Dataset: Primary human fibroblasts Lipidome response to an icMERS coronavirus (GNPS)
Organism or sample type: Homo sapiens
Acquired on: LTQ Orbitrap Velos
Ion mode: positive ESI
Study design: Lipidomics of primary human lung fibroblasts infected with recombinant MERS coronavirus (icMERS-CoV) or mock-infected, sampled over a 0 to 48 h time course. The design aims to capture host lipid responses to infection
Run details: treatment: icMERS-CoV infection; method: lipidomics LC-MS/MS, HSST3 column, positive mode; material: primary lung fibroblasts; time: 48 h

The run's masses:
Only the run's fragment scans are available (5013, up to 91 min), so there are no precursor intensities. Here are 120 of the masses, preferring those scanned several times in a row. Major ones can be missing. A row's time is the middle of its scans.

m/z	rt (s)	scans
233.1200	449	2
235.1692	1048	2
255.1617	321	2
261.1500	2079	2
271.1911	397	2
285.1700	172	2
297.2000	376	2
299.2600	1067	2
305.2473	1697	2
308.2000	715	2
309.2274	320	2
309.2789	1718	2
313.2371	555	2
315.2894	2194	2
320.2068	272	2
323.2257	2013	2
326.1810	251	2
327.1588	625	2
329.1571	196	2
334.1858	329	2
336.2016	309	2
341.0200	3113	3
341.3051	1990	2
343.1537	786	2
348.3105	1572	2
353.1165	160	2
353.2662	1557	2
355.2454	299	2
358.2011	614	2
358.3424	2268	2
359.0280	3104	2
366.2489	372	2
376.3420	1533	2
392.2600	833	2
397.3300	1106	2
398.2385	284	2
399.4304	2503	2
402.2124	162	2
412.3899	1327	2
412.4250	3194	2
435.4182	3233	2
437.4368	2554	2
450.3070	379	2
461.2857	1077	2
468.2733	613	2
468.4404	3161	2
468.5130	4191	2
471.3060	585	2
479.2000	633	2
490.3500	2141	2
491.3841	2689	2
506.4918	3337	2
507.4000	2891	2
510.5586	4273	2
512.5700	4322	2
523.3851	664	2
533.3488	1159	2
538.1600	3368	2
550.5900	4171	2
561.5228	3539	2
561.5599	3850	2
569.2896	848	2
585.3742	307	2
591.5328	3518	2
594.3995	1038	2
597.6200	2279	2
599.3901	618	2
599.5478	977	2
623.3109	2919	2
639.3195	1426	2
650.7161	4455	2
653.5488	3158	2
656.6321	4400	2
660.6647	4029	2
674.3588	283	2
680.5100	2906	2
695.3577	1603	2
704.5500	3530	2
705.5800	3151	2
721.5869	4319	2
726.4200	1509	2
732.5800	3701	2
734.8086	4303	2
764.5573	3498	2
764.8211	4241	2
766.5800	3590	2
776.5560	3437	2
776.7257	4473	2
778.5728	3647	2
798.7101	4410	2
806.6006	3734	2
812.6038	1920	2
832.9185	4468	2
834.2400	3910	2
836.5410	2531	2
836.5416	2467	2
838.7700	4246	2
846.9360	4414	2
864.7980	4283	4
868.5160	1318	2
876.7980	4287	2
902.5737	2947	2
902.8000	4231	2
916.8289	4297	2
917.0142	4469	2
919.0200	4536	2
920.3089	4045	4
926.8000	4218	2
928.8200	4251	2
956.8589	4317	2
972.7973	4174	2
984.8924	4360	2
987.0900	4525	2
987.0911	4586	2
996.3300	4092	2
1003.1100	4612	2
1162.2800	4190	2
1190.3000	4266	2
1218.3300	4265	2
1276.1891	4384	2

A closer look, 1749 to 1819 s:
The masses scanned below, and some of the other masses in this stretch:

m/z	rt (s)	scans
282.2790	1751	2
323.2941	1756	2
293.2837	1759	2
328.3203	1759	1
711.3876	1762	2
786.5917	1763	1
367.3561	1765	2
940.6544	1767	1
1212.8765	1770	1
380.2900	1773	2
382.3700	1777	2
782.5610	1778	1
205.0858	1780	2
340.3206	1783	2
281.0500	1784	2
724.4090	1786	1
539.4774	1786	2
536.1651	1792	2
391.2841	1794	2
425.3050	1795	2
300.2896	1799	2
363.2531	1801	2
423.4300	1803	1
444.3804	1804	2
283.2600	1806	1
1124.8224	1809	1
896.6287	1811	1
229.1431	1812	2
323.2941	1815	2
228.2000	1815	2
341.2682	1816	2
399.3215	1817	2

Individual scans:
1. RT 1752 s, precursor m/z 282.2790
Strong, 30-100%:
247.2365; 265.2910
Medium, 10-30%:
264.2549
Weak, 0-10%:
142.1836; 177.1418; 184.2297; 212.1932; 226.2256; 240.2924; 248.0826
Composition C18H36NO+; not identified further. This scan alone may not settle the call. Much of the strong signal is not assigned to this ion.

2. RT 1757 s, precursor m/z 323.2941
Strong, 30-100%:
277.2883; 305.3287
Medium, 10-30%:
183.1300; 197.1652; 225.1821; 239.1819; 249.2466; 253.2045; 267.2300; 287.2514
Composition C21H39O2+; not identified further. This scan alone may not settle the call. Much of the strong signal is not assigned to this ion.

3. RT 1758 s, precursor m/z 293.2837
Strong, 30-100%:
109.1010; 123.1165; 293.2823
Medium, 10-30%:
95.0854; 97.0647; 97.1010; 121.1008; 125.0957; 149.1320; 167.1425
Composition C20H37O+; not identified further. (p = 1.00).
Assigned peaks: 95.0854: C7H11+ loss of C13H26O | 97.0647: C6H9O+ loss of C14H28 | 97.1010: C7H13+ loss of C13H24O | 109.1010: C8H13+ loss of C12H24O | 121.1008: C9H13+ loss of C11H24O | 123.1165: C9H15+ loss of C11H22O | 125.0957: C8H13O+ loss of C12H24 | 149.1320: C11H17+ loss of C9H20O | 167.1425: C11H19O+ loss of C9H18 | 293.2823: C20H37O+ (precursor)

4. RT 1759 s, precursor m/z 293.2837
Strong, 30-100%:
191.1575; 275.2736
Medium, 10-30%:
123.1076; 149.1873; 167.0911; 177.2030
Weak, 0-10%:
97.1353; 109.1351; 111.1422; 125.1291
Tentative composition C20H37O+. (p = 0.75).
Assigned peaks: 275.2736: C20H35+ loss of H2O

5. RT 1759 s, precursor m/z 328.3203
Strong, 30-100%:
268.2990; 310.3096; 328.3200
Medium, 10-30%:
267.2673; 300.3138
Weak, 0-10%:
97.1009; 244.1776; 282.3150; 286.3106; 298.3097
C20H42NO2+; most likely C20H41NO2 as [M+H]+. No structure assigned. (p = 0.86).
Candidates for C20H41NO2 [M+H]+, with the chance of each: 0.10 N-[(2S,3R)-3-hydroxyoctadecan-2-yl]acetamide, CCCCCCCCCCCCCCCC(O)C(C)NC(C)=O | 0.07 N-(18-hydroxyoctadecyl)acetamide, CC(=O)NCCCCCCCCCCCCCCCCCCO | 0.04 NAE 18:0, CCCCCCCCCCCCCCCCCC(=O)NCCO | 0.79 something else
Assigned peaks: 97.1009: C7H13+ | 267.2673: C18H35O+ loss of C2H7NO | 268.2990: C18H38N+ loss of C2H4O2 | 298.3097: C19H40NO+ loss of CH2O | 310.3096: C20H40NO+ loss of H2O | 328.3200: C20H42NO2+ (precursor)

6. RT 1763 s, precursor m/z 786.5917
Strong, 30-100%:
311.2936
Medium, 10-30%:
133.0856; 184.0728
Tentative composition C40H84NO13+. (p = 0.67).
Candidates for C40H80O13 [M+NH4]+, with the chance of each: 0.45 CCCCCCCCCCCCCCCCCC(=O)OCCOCCOCCOCCOCCOCCOCCOCCOCCOCCOCCO | 0.55 something else
Assigned peaks: 133.0856: C6H13O3+ | 311.2936: C20H39O2+

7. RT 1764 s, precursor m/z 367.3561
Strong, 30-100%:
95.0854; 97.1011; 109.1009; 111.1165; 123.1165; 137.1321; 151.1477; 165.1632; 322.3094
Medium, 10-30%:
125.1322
Tentative composition C24H47O2+. This scan alone may not settle the call. (p = 0.80).
Assigned peaks: 95.0854: C7H11+ | 97.1011: C7H13+ | 109.1009: C8H13+ | 111.1165: C8H15+ | 123.1165: C9H15+ | 125.1322: C9H17+ | 137.1321: C10H17+ | 151.1477: C11H19+ | 165.1632: C12H21+

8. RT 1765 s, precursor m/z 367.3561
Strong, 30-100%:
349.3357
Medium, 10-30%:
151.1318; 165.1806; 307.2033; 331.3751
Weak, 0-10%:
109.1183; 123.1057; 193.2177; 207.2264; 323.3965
Tentative composition C24H47O2+. This scan alone may not settle the call. Much of the strong signal is not assigned to this ion.

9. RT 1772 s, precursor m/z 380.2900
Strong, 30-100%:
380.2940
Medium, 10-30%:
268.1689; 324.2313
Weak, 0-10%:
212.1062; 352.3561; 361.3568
Candidate ion formulas, none certain: C19H43NO4P+, score 0.16.

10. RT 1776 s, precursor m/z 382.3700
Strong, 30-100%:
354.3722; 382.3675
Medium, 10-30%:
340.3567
Composition C24H48NO2+; not identified further. (p = 0.99).
Assigned peaks: 340.3567: C22H46NO+ loss of C2H2O | 354.3722: C23H48NO+ loss of CO | 382.3675: C24H48NO2+ (precursor)

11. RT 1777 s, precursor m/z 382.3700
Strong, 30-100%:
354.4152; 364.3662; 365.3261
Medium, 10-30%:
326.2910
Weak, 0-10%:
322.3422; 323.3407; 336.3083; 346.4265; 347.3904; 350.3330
Composition C24H48NO2+; not identified further. This scan alone may not settle the call.

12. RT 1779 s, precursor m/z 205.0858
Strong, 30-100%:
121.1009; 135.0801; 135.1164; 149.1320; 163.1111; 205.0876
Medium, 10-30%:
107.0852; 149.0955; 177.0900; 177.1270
Composition C12H13O3+; not identified further.

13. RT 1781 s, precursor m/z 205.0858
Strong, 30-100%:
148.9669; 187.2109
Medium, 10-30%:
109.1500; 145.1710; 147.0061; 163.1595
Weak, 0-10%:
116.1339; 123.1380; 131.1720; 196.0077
Composition C12H13O3+; not identified further. This scan alone may not settle the call. Much of the strong signal is not assigned to this ion.

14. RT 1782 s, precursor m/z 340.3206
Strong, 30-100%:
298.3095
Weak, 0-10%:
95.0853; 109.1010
Composition C21H42NO2+; not identified further. (p = 1.00).
Assigned peaks: 298.3095: C19H40NO+ loss of C2H2O

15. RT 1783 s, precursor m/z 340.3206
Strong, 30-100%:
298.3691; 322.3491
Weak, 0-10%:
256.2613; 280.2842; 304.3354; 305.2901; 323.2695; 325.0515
Composition C21H42NO2+; not identified further. This scan alone may not settle the call. Much of the strong signal is not assigned to this ion.

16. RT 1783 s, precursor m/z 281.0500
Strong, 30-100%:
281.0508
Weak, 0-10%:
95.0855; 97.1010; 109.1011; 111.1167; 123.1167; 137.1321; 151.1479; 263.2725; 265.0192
Fragments with one fitting formula: 95.0855 C7H11+.

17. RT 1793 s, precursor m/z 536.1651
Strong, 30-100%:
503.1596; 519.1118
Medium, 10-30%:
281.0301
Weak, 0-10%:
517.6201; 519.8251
Likely siloxane background ion. This scan alone may not settle the call. (p = 0.93)

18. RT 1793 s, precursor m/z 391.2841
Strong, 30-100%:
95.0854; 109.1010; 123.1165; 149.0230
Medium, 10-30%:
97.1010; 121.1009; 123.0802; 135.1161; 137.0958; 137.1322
C24H39O4+; most likely C24H38O4 as [M+H]+. No structure assigned. (p = 0.93).
Assigned peaks: 95.0854: C7H11+ | 97.1010: C7H13+ | 109.1010: C8H13+ | 121.1009: C9H13+ | 123.0802: C8H11O+ | 123.1165: C9H15+ | 135.1161: C10H15+ | 137.0958: C9H13O+ | 137.1322: C10H17+ | 149.0230: C8H5O3+

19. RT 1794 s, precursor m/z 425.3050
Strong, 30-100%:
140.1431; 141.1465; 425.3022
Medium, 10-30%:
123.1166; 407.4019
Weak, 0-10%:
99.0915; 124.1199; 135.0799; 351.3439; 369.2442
Fragments with one fitting formula: 140.1431 C9H18N+, 123.1166 C9H15+, 99.0915 C5H11N2+.

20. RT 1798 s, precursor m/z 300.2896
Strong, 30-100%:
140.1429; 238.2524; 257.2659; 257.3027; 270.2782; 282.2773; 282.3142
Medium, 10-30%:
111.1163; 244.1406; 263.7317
Tentative composition C18H38NO2+.

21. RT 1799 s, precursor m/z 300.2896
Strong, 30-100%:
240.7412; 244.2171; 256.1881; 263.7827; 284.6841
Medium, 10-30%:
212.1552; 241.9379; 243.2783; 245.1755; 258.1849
Composition C18H38NO2+; not identified further.

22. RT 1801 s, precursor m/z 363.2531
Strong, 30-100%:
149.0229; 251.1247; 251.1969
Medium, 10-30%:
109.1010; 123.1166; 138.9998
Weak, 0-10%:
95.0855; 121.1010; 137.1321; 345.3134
Likely Bis(2-ethylhexyl), CCCCC(CC)COC(=O)C=CC(=O)OCC(CC)CCCC or a close isomer (C20H36O4, [M+Na]+). (p = 0.72). Likely class: Fatty Acyls.
Candidates for C20H36O4 [M+Na]+, with the chance of each: 0.36 Bis(2-ethylhexyl), CCCCC(CC)COC(=O)C=CC(=O)OCC(CC)CCCC | 0.07 2-Butenedioic acid (2Z)-, dioctyl ester, CCCCCCCCOC(=O)C=CC(=O)OCCCCCCCC | 0.03 bis(6-methylheptyl) (Z)-but-2-enedioate, CC(C)CCCCCOC(=O)C=CC(=O)OCCCCCC(C)C | 0.54 something else
Assigned peaks: 95.0855: C7H11+ | 109.1010: C8H13+ | 121.1010: C9H13+ | 123.1166: C9H15+ | 137.1321: C10H17+ | 138.9998: C4H4NaO4+ | 251.1247: C12H20NaO4+ loss of C8H16 | 251.1969: C14H28NaO2+ loss of C6H8O2

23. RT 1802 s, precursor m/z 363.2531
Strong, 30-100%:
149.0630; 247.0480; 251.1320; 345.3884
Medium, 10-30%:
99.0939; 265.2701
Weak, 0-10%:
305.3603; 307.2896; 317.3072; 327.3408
Composition C20H36NaO4+; not identified further. This scan alone may not settle the call. Much of the strong signal is not assigned to this ion.

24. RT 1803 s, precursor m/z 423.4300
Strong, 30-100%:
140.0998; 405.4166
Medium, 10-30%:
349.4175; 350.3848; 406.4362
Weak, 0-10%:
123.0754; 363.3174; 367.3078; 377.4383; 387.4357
Tentative composition C27H55N2O+.

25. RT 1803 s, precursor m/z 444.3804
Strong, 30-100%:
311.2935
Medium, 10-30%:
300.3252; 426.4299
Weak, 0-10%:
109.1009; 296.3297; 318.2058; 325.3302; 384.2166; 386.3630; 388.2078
Candidate ion formulas, none certain: C29H50NO2+, score 0.53. If right, neutral C29H49NO2, [M+H]+. If C29H50NO2+: fragment formulas: 311.2935 C20H39O2+, 300.3252 C19H42NO+, 296.3297 C20H42N+, 109.1009 C8H13+.

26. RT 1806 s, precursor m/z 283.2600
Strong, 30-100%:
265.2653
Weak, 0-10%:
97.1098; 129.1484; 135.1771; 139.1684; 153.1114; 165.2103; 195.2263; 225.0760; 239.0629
Tentative composition C18H35O2+. This scan alone may not settle the call.

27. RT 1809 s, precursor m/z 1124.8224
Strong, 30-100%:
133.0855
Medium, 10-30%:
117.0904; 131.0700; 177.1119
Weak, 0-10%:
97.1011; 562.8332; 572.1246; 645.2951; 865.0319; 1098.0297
Tentative composition C56H118NO20+. (p = 0.66).
Candidates for C56H114O20 [M+NH4]+, with the chance of each: 0.45 CCCCCCCCCCCCCCCCCCOCCOCCOCCOCCOCCOCCOCCOCCOCCOCCOCCOCCOCCOCCOCCOCCOCCOCCOCCO | 0.55 something else
Assigned peaks: 97.1011: C7H13+ | 117.0904: C6H13O2+ | 131.0700: C6H11O3+ | 133.0855: C6H13O3+ | 177.1119: C8H17O4+

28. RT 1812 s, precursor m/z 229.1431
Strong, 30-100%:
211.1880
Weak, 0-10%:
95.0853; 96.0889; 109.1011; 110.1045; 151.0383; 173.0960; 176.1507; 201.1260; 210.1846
Tentative composition C12H21O4+. This spectrum alone may not be enough to confirm it.

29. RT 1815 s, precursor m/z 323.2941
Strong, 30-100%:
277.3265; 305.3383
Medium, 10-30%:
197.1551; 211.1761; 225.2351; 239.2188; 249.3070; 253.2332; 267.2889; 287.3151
Composition C21H39O2+; not identified further. This scan alone may not settle the call. Much of the strong signal is not assigned to this ion.

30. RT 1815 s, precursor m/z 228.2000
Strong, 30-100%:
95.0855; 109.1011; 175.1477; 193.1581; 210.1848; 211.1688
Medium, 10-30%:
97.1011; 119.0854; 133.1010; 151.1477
Unknown.

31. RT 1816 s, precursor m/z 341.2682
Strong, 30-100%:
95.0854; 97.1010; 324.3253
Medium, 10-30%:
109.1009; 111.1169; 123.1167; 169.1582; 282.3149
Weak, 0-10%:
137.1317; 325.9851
Tentative composition C20H37O4+. Another ion of the same compound would help confirm this. (p = 0.69).
Assigned peaks: 95.0854: C7H11+ | 97.1010: C7H13+ | 109.1009: C8H13+ | 111.1169: C8H15+ | 123.1167: C9H15+ | 137.1317: C10H17+ | 169.1582: C11H21O+ loss of C9H16O3

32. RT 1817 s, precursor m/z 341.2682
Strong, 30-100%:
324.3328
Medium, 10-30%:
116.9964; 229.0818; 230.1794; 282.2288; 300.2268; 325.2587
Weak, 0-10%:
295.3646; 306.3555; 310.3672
Tentative composition C20H37O4+. Another ion of the same compound would help confirm this. Much of the strong signal is not assigned to this ion.

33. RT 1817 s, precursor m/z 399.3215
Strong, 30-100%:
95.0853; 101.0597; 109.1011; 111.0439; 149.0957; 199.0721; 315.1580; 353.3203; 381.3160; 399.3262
Fragments with one fitting formula: 109.1011 C8H13+, 95.0853 C7H11+.

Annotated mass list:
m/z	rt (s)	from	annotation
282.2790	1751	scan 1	probably C18H36NO+ (the spectrum may be mixed)
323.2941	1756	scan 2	probably C21H39O2+ (the spectrum may be mixed)
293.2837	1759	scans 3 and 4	C20H37O+
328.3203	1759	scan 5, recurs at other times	probably C20H41NO2 [M+H]+ (perhaps background, or a peak's tail)
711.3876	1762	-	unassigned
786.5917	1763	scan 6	tentatively C40H84NO13+
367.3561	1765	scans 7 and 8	tentatively C24H47O2+
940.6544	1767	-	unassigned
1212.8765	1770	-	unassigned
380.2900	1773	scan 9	unassigned
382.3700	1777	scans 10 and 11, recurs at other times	C24H48NO2+ (perhaps background, or a peak's tail)
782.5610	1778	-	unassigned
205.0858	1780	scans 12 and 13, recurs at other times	probably C12H13O3+ (perhaps background, or a peak's tail)
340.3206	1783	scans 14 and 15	C21H42NO2+
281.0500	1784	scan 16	unassigned
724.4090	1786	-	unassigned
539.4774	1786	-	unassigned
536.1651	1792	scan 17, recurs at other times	probably a siloxane background ion (perhaps background, or a peak's tail)
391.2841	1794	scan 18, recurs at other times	probably C24H38O4 [M+H]+ (perhaps background, or a peak's tail)
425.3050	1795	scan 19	unassigned
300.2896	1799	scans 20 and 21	tentatively C18H38NO2+
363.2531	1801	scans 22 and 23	likely Bis(2-ethylhexyl) or an isomer, C20H36O4 [M+Na]+, usually a lab contaminant
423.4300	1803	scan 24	tentatively C27H55N2O+
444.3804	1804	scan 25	unassigned
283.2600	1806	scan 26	tentatively C18H35O2+
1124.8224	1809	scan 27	tentatively C56H118NO20+
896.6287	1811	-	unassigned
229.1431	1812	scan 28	tentatively C12H21O4+
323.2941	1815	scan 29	probably C21H39O2+ (the spectrum may be mixed)
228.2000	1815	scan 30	unassigned
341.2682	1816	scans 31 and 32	tentatively C20H37O4+
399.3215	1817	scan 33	unassigned